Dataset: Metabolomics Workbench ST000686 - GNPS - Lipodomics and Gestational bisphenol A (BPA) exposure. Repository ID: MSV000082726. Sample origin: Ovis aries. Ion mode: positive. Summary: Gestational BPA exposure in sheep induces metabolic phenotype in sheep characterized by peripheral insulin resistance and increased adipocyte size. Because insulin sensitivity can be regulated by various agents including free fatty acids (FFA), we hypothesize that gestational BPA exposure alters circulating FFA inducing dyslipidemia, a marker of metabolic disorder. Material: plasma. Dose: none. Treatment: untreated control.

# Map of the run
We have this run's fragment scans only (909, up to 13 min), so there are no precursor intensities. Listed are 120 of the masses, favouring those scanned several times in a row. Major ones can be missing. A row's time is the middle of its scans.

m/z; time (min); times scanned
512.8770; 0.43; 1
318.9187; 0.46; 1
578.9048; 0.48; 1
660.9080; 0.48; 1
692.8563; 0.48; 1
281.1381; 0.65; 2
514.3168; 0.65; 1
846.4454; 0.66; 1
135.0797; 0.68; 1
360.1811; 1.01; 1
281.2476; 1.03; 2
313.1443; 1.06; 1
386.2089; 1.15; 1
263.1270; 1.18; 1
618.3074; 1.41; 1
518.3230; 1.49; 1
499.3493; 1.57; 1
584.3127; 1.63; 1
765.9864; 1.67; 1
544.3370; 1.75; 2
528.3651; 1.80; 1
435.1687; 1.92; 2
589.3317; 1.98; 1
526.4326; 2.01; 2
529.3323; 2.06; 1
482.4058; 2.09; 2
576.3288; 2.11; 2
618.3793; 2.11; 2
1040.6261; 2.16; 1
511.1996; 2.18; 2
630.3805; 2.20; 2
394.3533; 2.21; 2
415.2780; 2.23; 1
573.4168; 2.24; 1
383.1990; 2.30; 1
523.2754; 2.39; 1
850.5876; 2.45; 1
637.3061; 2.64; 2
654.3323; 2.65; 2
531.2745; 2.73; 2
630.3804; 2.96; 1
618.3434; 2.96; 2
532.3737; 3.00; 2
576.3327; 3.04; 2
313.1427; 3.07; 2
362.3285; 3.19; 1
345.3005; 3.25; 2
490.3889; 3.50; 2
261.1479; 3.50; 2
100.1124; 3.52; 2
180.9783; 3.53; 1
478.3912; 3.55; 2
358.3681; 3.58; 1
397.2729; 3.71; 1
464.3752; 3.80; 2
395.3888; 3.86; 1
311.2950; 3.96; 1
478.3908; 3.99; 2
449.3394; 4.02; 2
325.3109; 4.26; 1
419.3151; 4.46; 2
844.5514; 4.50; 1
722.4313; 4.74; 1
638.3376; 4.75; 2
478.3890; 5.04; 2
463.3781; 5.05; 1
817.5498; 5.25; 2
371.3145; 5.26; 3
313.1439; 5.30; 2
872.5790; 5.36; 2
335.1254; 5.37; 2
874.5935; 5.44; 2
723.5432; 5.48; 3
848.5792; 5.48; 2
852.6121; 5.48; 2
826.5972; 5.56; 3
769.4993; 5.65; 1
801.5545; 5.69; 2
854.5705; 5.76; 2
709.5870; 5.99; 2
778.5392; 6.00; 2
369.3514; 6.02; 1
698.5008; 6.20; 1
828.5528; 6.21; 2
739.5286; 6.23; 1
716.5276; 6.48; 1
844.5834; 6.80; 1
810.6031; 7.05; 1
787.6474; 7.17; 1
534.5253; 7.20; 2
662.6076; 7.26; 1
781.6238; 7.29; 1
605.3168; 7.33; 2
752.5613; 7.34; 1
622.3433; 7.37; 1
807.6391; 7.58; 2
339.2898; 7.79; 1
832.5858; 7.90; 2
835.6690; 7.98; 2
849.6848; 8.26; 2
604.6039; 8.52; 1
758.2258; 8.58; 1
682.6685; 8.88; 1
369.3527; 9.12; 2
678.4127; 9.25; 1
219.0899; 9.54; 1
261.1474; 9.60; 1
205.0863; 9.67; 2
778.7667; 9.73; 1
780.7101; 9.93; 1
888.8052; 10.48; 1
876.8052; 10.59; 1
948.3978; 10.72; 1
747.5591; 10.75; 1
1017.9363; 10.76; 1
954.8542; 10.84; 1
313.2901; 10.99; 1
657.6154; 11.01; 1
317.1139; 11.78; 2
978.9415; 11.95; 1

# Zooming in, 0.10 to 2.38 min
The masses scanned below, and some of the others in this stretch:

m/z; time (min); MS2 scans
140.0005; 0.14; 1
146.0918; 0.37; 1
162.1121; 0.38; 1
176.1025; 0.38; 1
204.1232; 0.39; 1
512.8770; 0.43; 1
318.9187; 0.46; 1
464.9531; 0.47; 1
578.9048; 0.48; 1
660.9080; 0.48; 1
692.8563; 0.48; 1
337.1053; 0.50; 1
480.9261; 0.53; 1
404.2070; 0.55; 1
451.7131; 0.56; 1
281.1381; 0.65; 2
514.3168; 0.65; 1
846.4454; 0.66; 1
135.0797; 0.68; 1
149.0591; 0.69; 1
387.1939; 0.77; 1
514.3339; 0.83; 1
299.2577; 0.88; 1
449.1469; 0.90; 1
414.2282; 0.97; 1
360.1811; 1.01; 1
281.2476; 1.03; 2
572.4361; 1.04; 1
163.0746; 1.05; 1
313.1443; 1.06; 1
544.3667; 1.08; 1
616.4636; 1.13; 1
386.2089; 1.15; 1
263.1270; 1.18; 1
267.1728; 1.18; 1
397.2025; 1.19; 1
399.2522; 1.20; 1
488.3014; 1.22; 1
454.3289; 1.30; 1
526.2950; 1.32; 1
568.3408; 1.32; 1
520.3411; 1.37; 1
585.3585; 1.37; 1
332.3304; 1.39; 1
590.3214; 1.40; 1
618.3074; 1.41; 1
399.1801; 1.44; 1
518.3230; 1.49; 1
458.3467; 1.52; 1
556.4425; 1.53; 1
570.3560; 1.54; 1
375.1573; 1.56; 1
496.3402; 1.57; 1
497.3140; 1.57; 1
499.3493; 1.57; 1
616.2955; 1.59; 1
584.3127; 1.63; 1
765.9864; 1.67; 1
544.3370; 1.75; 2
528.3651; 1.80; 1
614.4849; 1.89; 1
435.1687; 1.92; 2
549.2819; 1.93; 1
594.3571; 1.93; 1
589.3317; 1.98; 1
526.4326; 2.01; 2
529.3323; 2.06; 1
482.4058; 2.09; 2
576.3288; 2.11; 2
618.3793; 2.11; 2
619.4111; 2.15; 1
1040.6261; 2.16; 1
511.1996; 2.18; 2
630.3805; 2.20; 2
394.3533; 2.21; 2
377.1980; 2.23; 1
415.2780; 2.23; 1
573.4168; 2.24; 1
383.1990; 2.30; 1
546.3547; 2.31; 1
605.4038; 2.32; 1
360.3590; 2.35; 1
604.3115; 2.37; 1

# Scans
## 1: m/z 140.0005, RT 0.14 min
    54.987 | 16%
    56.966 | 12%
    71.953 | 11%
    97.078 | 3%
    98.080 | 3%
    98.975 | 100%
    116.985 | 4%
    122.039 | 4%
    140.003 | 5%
Likely inorganic or metal-containing ion. Estimated probability 0.80.

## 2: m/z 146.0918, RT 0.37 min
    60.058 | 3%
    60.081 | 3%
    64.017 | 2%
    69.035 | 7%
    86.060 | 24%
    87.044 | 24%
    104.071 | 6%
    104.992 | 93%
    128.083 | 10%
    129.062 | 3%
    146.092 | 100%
C5H12N3O2+; most likely C5H11N3O2 as [M+H]+. No structure assigned.

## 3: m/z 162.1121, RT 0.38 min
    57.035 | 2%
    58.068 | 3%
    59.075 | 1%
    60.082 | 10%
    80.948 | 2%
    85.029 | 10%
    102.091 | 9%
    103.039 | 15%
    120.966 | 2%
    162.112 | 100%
Ion formula C7H16NO3+; adduct and structure open. Estimated probability 0.92.
Assigned peaks:
85.029: C4H5O2+
102.091: C5H12NO+ (C2H4O2 lost)
103.039: C4H7O3+ (C3H9N lost)
162.112: C7H16NO3+ (precursor)

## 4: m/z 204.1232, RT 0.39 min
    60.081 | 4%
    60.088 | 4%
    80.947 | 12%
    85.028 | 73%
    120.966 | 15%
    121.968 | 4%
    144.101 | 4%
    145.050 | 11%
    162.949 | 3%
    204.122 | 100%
Ion formula C9H18NO4+; adduct and structure open. Estimated probability 1.00.
Assigned peaks:
60.081: C3H10N+
85.028: C4H5O2+
144.101: C7H14NO2+ (C2H4O2 lost)
145.050: C6H9O4+ (C3H9N lost)
204.122: C9H18NO4+ (precursor)

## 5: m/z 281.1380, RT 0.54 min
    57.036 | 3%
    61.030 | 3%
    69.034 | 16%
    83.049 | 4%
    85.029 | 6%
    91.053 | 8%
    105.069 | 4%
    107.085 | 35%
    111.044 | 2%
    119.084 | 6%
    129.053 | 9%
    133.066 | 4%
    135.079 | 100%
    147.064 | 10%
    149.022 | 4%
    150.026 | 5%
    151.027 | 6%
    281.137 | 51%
Ion formula C15H21O5+; adduct and structure open. Estimated probability 0.99.
Assigned peaks:
69.034: C4H5O+
83.049: C5H7O+
85.029: C4H5O2+
91.053: C7H7+
105.069: C8H9+
107.085: C8H11+
119.084: C9H11+
129.053: C6H9O3+
135.079: C9H11O+
147.064: C6H11O4+
281.137: C15H21O5+ (precursor)

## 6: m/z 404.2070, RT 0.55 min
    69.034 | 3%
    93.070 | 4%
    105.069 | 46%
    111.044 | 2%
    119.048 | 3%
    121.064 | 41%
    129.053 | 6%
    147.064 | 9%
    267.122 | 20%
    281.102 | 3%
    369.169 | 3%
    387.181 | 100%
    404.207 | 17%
C22H30NO6+; most likely C22H26O6 as [M+NH4]+. No structure assigned. Estimated probability 0.99.
Assigned peaks:
105.069: C8H9+
121.064: C8H9O+
129.053: C6H9O3+
267.122: C14H19O5+
387.181: C22H27O6+ (NH3 lost)
404.207: C22H30NO6+ (precursor)
Candidates for C22H26O6 [M+NH4]+, with the chance of each:
Cc1ccc(C2OC3COC(c4ccc(C)cc4)OC3C(C(O)CO)O2)cc1: 47%
Cc1cccc(C2OC3COC(c4cccc(C)c4)OC3C(C(O)CO)O2)c1: 6%
Cc1ccccc1C1OC2COC(c3ccccc3C)OC2C(C(O)CO)O1: 5%
Cc1ccc(C2OCC(C3OC(c4ccc(C)cc4)OC3C(O)CO)O2)cc1: 4%
not listed: 38%

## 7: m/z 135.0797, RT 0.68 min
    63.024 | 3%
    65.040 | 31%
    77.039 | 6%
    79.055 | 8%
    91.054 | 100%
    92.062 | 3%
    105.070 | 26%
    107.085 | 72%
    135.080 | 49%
Ion formula C9H11O+; adduct and structure open. Estimated probability 1.00. Likely class: Benzene and substituted derivatives.
Assigned peaks:
65.040: C5H5+ (C4H6O lost)
77.039: C6H5+ (C3H6O lost)
79.055: C6H7+ (C3H4O lost)
91.054: C7H7+ (C2H4O lost)
105.070: C8H9+ (CH2O lost)
107.085: C8H11+ (CO lost)
135.080: C9H11O+ (precursor)

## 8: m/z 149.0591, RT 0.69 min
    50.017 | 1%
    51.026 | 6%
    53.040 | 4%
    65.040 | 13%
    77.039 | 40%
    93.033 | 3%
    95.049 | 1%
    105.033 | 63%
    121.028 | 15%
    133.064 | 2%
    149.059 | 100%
Ion formula C9H9O2+; adduct and structure open. Estimated probability 1.00.
Assigned peaks:
65.040: C5H5+ (C4H4O2 lost)
77.039: C6H5+ (C3H4O2 lost)
93.033: C6H5O+ (C3H4O lost)
105.033: C7H5O+ (C2H4O lost)
121.028: C7H5O2+ (C2H4 lost)
149.059: C9H9O2+ (precursor)
Candidates, with the chance of each:
2-Hydroxyethyl benzoate, O=C(OCCO)c1ccccc1 as [M+H-H2O]+: 39%
2-phenyl-1,3-dioxolan-2-ol, OC1(c2ccccc2)OCCO1 as [M+H-H2O]+: 6%
Vinyl benzoate, C=COC(=O)c1ccccc1 as [M+H]+: 6%
Cinnamic acid, O=C(O)C=Cc1ccccc1 as [M+H]+: 4%
not listed: 45%

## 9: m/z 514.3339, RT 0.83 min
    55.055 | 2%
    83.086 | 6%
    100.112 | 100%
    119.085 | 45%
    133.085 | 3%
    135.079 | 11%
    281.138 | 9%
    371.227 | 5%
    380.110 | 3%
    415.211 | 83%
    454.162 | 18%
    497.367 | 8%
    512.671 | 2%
Candidate ion formulas, none certain: C27H49NO6P+, score 0.11. Fragments with one fitting formula: 100.112 C6H14N+, 83.086 C6H11+.

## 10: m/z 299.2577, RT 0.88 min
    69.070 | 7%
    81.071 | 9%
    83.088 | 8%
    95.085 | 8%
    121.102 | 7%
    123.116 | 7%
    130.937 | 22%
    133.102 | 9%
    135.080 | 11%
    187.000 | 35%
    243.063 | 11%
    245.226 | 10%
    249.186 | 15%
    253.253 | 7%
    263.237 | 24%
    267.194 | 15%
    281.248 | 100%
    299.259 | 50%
C18H35O3+; most likely C18H34O3 as [M+H]+. No structure assigned. Estimated probability 0.95.
Assigned peaks:
69.070: C5H9+
81.071: C6H9+
95.085: C7H11+
121.102: C9H13+
123.116: C9H15+
133.102: C10H13+
135.080: C9H11O+
245.226: C18H29+ (3 H2O lost)
253.253: C17H33O+ (CH2O2 lost)
263.237: C18H31O+ (2 H2O lost)
281.248: C18H33O2+ (H2O lost)
299.259: C18H35O3+ (precursor)
Candidates for C18H34O3 [M+H]+, with the chance of each:
10-Oxooctadecanoic acid, CCCCCCCCC(=O)CCCCCCCCC(=O)O: 16%
FA 18:1+1O, CCCCCCCCC1OC1CCCCCCCC(=O)O: 7%
9-Oxooctadecanoic acid, CCCCCCCCCC(=O)CCCCCCCC(=O)O: 4%
8-oxo-octadecanoic acid, CCCCCCCCCCC(=O)CCCCCCC(=O)O: 4%
not listed: 69%

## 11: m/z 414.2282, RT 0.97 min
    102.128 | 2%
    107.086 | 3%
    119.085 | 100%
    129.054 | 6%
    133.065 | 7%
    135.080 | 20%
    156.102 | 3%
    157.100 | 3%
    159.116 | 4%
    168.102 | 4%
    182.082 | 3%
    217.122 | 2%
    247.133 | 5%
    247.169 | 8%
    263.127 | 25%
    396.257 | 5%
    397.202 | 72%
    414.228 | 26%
Ion formula C24H32NO5+; adduct and structure open. Estimated probability 0.99.
Assigned peaks:
119.085: C9H11+
129.054: C6H9O3+
133.065: C9H9O+
135.080: C9H11O+
159.116: C12H15+
247.133: C15H19O3+
247.169: C16H23O2+
263.127: C15H19O4+
397.202: C24H29O5+ (NH3 lost)
414.228: C24H32NO5+ (precursor)

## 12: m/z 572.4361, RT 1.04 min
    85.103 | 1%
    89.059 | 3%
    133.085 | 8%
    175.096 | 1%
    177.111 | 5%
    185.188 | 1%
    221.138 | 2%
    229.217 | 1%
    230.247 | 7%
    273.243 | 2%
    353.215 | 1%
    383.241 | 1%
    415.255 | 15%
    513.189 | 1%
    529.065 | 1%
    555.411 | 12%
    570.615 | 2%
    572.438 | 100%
Ion formula C28H62NO10+; adduct and structure open. Estimated probability 0.98. Likely class: Organooxygen compounds.
Assigned peaks:
89.059: C4H9O2+
133.085: C6H13O3+
175.096: C8H15O4+
177.111: C8H17O4+
185.188: C12H25O+
221.138: C10H21O5+
229.217: C14H29O2+
230.247: C14H32NO+
273.243: C16H33O3+
415.255: C18H39O10+
555.411: C28H59O10+ (NH3 lost)
572.438: C28H62NO10+ (precursor)

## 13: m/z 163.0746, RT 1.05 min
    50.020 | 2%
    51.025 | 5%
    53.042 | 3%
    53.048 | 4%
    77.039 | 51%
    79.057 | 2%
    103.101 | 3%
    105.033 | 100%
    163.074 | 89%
Ion formula C10H11O2+; adduct and structure open. Estimated probability 1.00.
Assigned peaks:
77.039: C6H5+ (C4H6O2 lost)
105.033: C7H5O+ (C3H6O lost)
163.074: C10H11O2+ (precursor)
Candidates, with the chance of each:
Allyl benzoate, C=CCOC(=O)c1ccccc1 as [M+H]+: 32%
Benzoylacetone, CC(=O)CC(=O)c1ccccc1 as [M+H]+: 7%
cyclopropyl benzoate, O=C(OC1CC1)c1ccccc1 as [M+H]+: 4%
3-hydroxypropyl benzoate, O=C(OCCCO)c1ccccc1 as [M+H-H2O]+: 3%
2-hydroxypropyl benzoate, CC(O)COC(=O)c1ccccc1 as [M+H-H2O]+: 3%
not listed: 51%

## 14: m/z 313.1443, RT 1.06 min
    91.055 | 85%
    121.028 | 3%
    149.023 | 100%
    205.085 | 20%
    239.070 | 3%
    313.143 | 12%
Ion formula C19H21O4+; adduct and structure open. Estimated probability 1.00. Likely class: Benzene and substituted derivatives.
Assigned peaks:
91.055: C7H7+
149.023: C8H5O3+
205.085: C12H13O3+
313.143: C19H21O4+ (precursor)

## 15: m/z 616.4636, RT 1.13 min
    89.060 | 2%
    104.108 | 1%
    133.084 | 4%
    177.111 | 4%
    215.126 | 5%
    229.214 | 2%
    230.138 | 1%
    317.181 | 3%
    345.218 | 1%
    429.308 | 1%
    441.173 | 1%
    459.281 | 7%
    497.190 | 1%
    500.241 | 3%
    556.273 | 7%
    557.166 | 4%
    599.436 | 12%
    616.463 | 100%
Ion formula C30H66NO11+; adduct and structure open. Estimated probability 0.99. Likely class: Organooxygen compounds.
Assigned peaks:
89.060: C4H9O2+
133.084: C6H13O3+
177.111: C8H17O4+
215.126: C11H19O4+
229.214: C14H29O2+
230.138: C11H20NO4+
459.281: C20H43O11+
599.436: C30H63O11+ (NH3 lost)
616.463: C30H66NO11+ (precursor)

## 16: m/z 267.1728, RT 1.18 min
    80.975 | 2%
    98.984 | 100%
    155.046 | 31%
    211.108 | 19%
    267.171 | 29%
[M+H]+ of C12H27O4P: Tributyl phosphate, CCCCOP(=O)(OCCCC)OCCCC. Estimated probability 0.92.
Assigned peaks:
98.984: H4O4P+
155.046: C4H12O4P+
211.108: C8H20O4P+ from *OP(=O)(OCCCC)OCCCC
267.171: C12H28O4P+ (precursor)
Candidates for C12H27O4P [M+H]+, with the chance of each:
Tributyl phosphate, CCCCOP(=O)(OCCCC)OCCCC: 92%
not listed: 8%

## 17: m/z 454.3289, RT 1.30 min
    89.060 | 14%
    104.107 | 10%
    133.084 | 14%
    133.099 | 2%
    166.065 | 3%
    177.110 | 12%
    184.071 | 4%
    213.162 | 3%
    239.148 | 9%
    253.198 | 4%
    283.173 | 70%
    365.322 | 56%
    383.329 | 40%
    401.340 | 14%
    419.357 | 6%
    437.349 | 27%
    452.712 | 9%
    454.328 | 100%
Fragments with one fitting formula: 104.107 C5H14NO+, 89.060 C4H9O2+.

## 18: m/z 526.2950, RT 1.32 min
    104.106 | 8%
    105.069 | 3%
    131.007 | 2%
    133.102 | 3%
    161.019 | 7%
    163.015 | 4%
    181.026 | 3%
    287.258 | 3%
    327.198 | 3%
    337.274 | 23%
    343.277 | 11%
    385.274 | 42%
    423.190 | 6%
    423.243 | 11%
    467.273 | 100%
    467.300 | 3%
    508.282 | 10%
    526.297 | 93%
[M+H]+ of LPE 22:6, C27H44NO7P (rule-based lipid annotation).
Assigned peaks:
337.274: C21H37O3+
385.274: C25H37O3+
423.190: C22H32O6P+
508.282: C27H43NO6P+ (H2O lost)
526.297: C27H45NO7P+ (precursor)

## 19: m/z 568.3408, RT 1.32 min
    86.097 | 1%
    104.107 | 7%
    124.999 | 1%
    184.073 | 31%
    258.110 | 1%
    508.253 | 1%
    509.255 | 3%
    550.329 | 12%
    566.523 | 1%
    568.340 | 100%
LPC 22:6, C30H50NO7P, [M+H]+; lysophosphatidylcholine by its class-specific fragments.
Assigned peaks:
104.107: C5H14NO+
124.999: C2H6O4P+
184.073: C5H15NO4P+
550.329: C30H49NO6P+ (H2O lost)
568.340: C30H51NO7P+ (precursor)

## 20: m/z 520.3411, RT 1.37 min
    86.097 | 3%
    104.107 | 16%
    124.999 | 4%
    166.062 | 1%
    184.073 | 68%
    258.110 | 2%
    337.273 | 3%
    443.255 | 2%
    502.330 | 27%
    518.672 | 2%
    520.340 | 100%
LPC 18:2, C26H50NO7P, [M+H]+; lysophosphatidylcholine by its class-specific fragments. The chain is known only by its carbons and double bonds.
Assigned peaks:
86.097: C5H12N+
104.107: C5H14NO+
124.999: C2H6O4P+
184.073: C5H15NO4P+
337.273: C21H37O3+
502.330: C26H49NO6P+ (H2O lost)
520.340: C26H51NO7P+ (precursor)

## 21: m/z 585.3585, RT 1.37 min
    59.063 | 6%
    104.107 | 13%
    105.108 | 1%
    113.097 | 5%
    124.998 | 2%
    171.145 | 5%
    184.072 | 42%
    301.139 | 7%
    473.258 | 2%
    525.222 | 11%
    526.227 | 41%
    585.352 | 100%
Fragments with one fitting formula: 113.097 C7H13O+, 104.107 C5H14NO+.

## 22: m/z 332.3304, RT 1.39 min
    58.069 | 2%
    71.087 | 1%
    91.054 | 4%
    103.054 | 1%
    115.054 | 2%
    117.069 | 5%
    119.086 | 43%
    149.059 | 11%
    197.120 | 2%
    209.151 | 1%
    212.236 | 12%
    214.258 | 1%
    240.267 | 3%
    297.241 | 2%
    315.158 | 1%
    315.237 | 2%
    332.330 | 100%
Tentatively dodecyl-[(4-ethylphenyl)methyl]-dimethylazanium, CCCCCCCCCCCC[N+](C)(C)Cc1ccc(CC)cc1 or a related isomer (C23H42N, [M]+). Estimated probability 0.70. Likely class: Benzene and substituted derivatives.
Assigned peaks:
91.054: C7H7+
117.069: C9H9+
119.086: C9H11+
212.236: C14H30N+
240.267: C16H34N+ (C7H8 lost)
332.330: C23H42N+ (precursor)

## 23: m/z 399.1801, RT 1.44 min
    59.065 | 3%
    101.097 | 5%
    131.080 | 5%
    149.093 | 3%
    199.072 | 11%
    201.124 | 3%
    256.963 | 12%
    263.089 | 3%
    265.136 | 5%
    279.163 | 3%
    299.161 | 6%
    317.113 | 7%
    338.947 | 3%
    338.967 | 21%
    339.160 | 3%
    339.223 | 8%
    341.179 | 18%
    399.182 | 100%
Fragments with one fitting formula: 131.080 C5H11N2O2+.

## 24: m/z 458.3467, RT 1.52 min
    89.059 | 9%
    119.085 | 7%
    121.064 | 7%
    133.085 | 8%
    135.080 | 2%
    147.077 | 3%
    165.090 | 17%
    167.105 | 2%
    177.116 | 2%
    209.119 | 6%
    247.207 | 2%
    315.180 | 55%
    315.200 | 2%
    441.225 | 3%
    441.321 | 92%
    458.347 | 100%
C25H48NO6+; most likely C25H44O6 as [M+NH4]+. No structure assigned. Estimated probability 0.98. Likely class: Benzene and substituted derivatives.
Assigned peaks:
119.085: C9H11+
121.064: C8H9O+
165.090: C10H13O2+
315.180: C16H27O6+
441.321: C25H45O6+ (NH3 lost)
458.347: C25H48NO6+ (precursor)
Candidates for C25H44O6 [M+NH4]+, with the chance of each:
CCCCCCC(C)(C)c1ccc(OCCOCCOCCOCCOCCO)cc1: 50%
CCCCCCCCCc1ccc(OCCOCCOCCOCCOCCO)cc1: 6%
CCC(C)CCC(CC)c1ccc(OCCOCCOCCOCCOCCO)cc1: 4%
CCCCCC(C)(CC)c1ccc(OCCOCCOCCOCCOCCO)cc1: 4%
not listed: 36%

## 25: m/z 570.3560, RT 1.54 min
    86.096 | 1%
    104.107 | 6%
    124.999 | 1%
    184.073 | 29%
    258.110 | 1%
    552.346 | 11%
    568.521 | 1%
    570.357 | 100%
Lipid: LPC 22:5 (C30H52NO7P, [M+H]+).
Assigned peaks:
104.107: C5H14NO+
124.999: C2H6O4P+
184.073: C5H15NO4P+
552.346: C30H51NO6P+ (H2O lost)
570.357: C30H53NO7P+ (precursor)

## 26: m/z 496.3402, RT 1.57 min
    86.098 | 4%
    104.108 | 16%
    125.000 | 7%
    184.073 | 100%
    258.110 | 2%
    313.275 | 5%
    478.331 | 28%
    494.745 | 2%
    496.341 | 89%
LPC 16:0, C24H50NO7P, [M+H]+; lysophosphatidylcholine by its class-specific fragments.
Assigned peaks:
104.108: C5H14NO+
125.000: C2H6O4P+
184.073: C5H15NO4P+
313.275: C19H37O3+
478.331: C24H49NO6P+ (H2O lost)
496.341: C24H51NO7P+ (precursor)

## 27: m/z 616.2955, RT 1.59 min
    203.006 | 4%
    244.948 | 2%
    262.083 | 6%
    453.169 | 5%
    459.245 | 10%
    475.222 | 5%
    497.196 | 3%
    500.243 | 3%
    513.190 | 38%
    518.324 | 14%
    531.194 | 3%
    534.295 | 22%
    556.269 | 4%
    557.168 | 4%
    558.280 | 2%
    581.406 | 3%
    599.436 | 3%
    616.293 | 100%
Candidate ion formulas, none certain: C33H46NO8S+, score 0.14. Neutral losses: C2H4O2 to 556.269.

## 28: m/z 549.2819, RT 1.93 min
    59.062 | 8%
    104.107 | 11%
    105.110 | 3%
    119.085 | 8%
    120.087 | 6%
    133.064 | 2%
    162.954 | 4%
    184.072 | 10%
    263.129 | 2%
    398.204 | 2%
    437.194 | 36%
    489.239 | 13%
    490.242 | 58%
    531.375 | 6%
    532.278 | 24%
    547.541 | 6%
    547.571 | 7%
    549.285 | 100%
Fragments with one fitting formula: 119.085 C9H11+, 104.107 C5H14NO+.

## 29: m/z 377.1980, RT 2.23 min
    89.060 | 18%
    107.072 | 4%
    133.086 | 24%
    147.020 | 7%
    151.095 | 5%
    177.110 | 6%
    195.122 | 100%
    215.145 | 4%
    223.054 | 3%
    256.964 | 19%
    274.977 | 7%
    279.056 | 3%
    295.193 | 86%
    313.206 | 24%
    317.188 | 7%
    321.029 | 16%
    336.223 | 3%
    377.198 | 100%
Tentative composition C16H34NaO6S+. The call may need more than this one scan. Estimated probability 0.59.
Assigned peaks:
89.060: C4H9O2+
133.086: C6H13O3+
195.122: C8H19O5+
215.145: C12H23OS+
295.193: C14H31O4S+ (C2H3NaO2 lost)
377.198: C16H34NaO6S+ (precursor)
Candidates for C16H34O6S [M+Na]+, with the chance of each:
2-(2-dodecoxyethoxy)ethyl hydrogen sulfate, CCCCCCCCCCCCOCCOCCOS(=O)(=O)O: 25%
not listed: 75%

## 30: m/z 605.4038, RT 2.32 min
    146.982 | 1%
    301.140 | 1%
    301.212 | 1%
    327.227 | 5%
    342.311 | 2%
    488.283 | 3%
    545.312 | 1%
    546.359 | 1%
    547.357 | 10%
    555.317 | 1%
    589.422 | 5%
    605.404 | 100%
C30H62KO9+; most likely C30H62O9 as [M+K]+. No structure assigned. This ion alone may not settle the call. Estimated probability 0.75.
Assigned peaks:
301.140: C13H26KO5+
327.227: C17H36KO3+
547.357: C27H56KO8+ (C3H6O lost)
605.404: C30H62KO9+ (precursor)

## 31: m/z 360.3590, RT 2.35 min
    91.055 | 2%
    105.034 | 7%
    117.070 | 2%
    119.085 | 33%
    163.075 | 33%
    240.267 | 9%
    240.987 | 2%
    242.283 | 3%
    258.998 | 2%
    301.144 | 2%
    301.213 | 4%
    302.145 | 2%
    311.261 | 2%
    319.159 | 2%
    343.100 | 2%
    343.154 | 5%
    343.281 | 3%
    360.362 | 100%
Fragments with one fitting formula: 119.085 C9H11+, 117.070 C9H9+, 91.055 C7H7+.

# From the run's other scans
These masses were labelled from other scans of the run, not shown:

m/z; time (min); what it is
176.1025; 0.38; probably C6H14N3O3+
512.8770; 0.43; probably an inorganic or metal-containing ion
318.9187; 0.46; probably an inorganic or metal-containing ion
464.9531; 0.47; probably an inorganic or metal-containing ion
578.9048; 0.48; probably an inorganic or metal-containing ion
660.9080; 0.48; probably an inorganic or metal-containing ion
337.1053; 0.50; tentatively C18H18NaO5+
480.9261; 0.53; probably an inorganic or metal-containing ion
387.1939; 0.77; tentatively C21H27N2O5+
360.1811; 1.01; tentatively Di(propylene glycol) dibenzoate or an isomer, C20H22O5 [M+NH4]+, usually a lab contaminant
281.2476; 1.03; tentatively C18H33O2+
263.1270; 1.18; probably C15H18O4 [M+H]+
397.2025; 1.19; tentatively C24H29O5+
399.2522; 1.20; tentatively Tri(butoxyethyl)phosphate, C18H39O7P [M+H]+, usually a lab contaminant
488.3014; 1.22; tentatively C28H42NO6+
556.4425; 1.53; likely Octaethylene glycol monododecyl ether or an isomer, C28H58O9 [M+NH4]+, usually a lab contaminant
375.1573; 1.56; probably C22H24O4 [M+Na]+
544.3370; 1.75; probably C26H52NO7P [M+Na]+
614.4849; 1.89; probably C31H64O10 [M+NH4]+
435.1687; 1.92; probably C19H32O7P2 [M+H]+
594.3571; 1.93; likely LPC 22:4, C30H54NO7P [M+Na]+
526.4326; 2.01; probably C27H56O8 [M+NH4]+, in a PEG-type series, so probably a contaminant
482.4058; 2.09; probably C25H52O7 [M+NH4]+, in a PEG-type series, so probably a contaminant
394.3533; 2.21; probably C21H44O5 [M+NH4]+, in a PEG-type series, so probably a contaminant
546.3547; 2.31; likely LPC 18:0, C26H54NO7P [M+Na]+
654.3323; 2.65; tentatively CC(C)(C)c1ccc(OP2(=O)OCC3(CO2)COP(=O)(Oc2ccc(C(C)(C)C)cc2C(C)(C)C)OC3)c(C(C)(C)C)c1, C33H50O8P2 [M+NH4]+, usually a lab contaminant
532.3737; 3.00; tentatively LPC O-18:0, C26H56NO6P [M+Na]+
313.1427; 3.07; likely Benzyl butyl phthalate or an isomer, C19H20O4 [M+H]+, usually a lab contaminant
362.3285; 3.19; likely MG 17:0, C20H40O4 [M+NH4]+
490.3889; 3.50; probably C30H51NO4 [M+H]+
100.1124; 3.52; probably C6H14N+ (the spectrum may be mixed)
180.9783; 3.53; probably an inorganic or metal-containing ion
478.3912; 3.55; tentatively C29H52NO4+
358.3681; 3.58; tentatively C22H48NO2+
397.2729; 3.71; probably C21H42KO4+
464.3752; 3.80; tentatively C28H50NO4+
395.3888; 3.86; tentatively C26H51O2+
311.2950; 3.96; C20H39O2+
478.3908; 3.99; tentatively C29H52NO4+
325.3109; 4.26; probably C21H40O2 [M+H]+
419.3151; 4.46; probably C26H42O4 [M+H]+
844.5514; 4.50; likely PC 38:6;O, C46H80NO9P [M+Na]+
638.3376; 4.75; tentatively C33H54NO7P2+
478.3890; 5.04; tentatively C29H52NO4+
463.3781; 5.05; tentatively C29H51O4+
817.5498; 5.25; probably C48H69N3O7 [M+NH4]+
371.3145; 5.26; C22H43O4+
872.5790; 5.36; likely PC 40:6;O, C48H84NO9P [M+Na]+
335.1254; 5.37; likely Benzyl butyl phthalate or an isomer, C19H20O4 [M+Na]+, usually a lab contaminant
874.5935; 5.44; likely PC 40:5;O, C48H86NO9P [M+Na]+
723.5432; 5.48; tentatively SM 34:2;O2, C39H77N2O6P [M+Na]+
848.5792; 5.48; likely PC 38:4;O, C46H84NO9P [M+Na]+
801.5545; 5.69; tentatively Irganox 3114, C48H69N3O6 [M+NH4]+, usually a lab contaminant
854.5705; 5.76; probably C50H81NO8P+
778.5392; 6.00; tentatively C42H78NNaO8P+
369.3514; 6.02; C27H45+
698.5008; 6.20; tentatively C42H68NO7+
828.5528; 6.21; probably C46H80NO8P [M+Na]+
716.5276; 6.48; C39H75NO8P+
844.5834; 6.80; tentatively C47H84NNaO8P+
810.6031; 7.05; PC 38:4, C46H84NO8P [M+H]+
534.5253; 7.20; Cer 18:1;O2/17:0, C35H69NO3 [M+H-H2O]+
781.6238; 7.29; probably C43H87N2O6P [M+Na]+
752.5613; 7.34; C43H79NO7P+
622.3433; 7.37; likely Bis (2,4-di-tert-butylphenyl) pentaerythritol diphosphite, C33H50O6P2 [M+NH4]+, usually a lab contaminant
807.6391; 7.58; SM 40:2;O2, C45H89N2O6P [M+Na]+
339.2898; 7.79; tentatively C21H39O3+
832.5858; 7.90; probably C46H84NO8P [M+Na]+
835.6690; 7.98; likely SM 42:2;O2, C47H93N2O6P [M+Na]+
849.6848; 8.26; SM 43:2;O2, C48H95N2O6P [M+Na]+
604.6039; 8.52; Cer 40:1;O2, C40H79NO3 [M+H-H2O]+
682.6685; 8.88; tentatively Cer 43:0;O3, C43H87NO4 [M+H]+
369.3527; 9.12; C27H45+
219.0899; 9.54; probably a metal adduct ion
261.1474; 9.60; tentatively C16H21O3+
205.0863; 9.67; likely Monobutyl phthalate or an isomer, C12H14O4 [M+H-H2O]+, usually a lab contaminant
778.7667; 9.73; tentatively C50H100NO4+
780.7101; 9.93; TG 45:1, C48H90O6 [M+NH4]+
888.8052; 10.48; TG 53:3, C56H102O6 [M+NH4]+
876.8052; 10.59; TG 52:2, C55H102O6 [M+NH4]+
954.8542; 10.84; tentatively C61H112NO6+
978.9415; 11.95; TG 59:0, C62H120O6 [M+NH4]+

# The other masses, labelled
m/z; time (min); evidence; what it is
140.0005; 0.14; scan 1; probably an inorganic or metal-containing ion
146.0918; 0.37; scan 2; probably C5H11N3O2 [M+H]+
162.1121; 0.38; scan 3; C7H16NO3+
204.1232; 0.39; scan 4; C9H18NO4+
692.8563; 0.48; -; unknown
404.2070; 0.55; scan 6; probably C22H26O6 [M+NH4]+
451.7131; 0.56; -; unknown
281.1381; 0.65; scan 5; C15H21O5+
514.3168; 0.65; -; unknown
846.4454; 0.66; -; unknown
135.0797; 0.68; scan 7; C9H11O+
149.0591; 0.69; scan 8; C9H9O2+
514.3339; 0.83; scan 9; unknown
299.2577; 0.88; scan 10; probably C18H34O3 [M+H]+
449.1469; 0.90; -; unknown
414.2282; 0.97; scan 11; C24H32NO5+
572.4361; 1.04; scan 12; C28H62NO10+
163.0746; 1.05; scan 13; C10H11O2+
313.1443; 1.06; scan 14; C19H21O4+
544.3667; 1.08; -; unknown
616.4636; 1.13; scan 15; C30H66NO11+
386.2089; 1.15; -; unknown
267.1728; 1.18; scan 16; Tributyl phosphate, C12H27O4P [M+H]+, usually a lab contaminant
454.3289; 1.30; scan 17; unknown
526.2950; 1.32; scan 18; LPE 22:6, C27H44NO7P [M+H]+
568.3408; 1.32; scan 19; LPC 22:6, C30H50NO7P [M+H]+
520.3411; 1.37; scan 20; LPC 18:2, C26H50NO7P [M+H]+
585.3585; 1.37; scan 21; unknown
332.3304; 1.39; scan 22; tentatively dodecyl-[(4-ethylphenyl)methyl]-dimethylazanium or an isomer, C23H42N [M]+, usually a lab contaminant
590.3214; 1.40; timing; probably [M+Na]+ of the molecule that gives 568.3408 (LPC 22:6)
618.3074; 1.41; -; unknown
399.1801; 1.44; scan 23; unknown
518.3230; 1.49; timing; probably [M+Na]+ of the molecule that gives 496.3402 (LPC 16:0)
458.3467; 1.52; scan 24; probably C25H44O6 [M+NH4]+
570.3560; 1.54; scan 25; LPC 22:5, C30H52NO7P [M+H]+
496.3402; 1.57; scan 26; LPC 16:0, C24H50NO7P [M+H]+
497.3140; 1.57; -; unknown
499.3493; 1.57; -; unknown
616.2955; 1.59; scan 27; unknown
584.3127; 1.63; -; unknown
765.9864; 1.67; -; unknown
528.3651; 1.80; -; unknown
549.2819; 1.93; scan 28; unknown
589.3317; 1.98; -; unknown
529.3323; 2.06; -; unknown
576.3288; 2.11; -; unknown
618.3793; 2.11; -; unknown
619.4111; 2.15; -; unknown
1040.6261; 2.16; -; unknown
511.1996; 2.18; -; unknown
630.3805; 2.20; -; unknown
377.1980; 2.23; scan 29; tentatively C16H34NaO6S+
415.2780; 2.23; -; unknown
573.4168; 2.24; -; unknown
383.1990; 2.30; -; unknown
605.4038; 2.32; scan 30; probably C30H62O9 [M+K]+
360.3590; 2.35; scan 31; unknown
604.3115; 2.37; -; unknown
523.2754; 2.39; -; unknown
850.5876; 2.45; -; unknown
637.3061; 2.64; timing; probably [M+H]+ of the molecule that gives 654.3323 (C33H50O8P2), usually a lab contaminant
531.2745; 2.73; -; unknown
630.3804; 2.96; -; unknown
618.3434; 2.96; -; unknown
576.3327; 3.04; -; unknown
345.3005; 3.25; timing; probably [M+H]+ of the molecule that gives 362.3285 (likely MG 17:0)
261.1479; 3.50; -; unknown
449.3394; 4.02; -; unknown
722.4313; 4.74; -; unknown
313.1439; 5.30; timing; probably [M+H]+ of the molecule that gives 335.1254 (likely Benzyl butyl phthalate or an isomer), usually a lab contaminant
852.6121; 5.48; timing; probably [M+H]+ of the molecule that gives 874.5935 (likely PC 40:5;O)
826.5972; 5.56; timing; probably [M+H]+ of the molecule that gives 848.5792 (likely PC 38:4;O)
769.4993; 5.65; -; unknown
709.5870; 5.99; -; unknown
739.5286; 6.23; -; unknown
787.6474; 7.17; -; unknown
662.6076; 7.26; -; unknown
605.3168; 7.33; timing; probably [M+H]+ of the molecule that gives 622.3433 (C33H50O6P2), usually a lab contaminant
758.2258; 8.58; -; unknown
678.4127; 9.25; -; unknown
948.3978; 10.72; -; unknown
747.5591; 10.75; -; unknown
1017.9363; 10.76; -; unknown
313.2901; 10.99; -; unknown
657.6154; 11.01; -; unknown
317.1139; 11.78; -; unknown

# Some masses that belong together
- At 1.32 min, 2 masses probably come from one molecule, LPC 22:6 (C30H50NO7P): 568.3408 [M+H]+ and 590.3214 [M+Na]+.
- At 1.57 min, 2 masses probably come from one molecule, LPC 16:0 (C24H50NO7P): 496.3402 [M+H]+ and 518.3230 [M+Na]+.
- At 2.65 min, 2 masses probably come from one molecule, tentatively CC(C)(C)c1ccc(OP2(=O)OCC3(CO2)COP(=O)(Oc2ccc(C(C)(C)C)cc2C(C)(C)C)OC3)c(C(C)(C)C)c1 (C33H50O8P2), usually a lab contaminant: 654.3323 [M+NH4]+ and 637.3061 [M+H]+.
- At 3.19 min, 2 masses probably come from one molecule, likely MG 17:0 (C20H40O4): 362.3285 [M+NH4]+ and 345.3005 [M+H]+.
- At 5.37 min, 2 masses probably come from one molecule, likely Benzyl butyl phthalate or an isomer (C19H20O4), usually a lab contaminant: 335.1254 [M+Na]+ and 313.1439 [M+H]+.
- At 5.44 min, 2 masses probably come from one molecule, likely PC 40:5;O (C48H86NO9P): 874.5935 [M+Na]+ and 852.6121 [M+H]+.
- At 5.48 min, 2 masses probably come from one molecule, likely PC 38:4;O (C46H84NO9P): 848.5792 [M+Na]+ and 826.5972 [M+H]+.
- At 7.37 min, 2 masses probably come from one molecule, likely Bis (2,4-di-tert-butylphenyl) pentaerythritol diphosphite (C33H50O6P2), usually a lab contaminant: 622.3433 [M+NH4]+ and 605.3168 [M+H]+.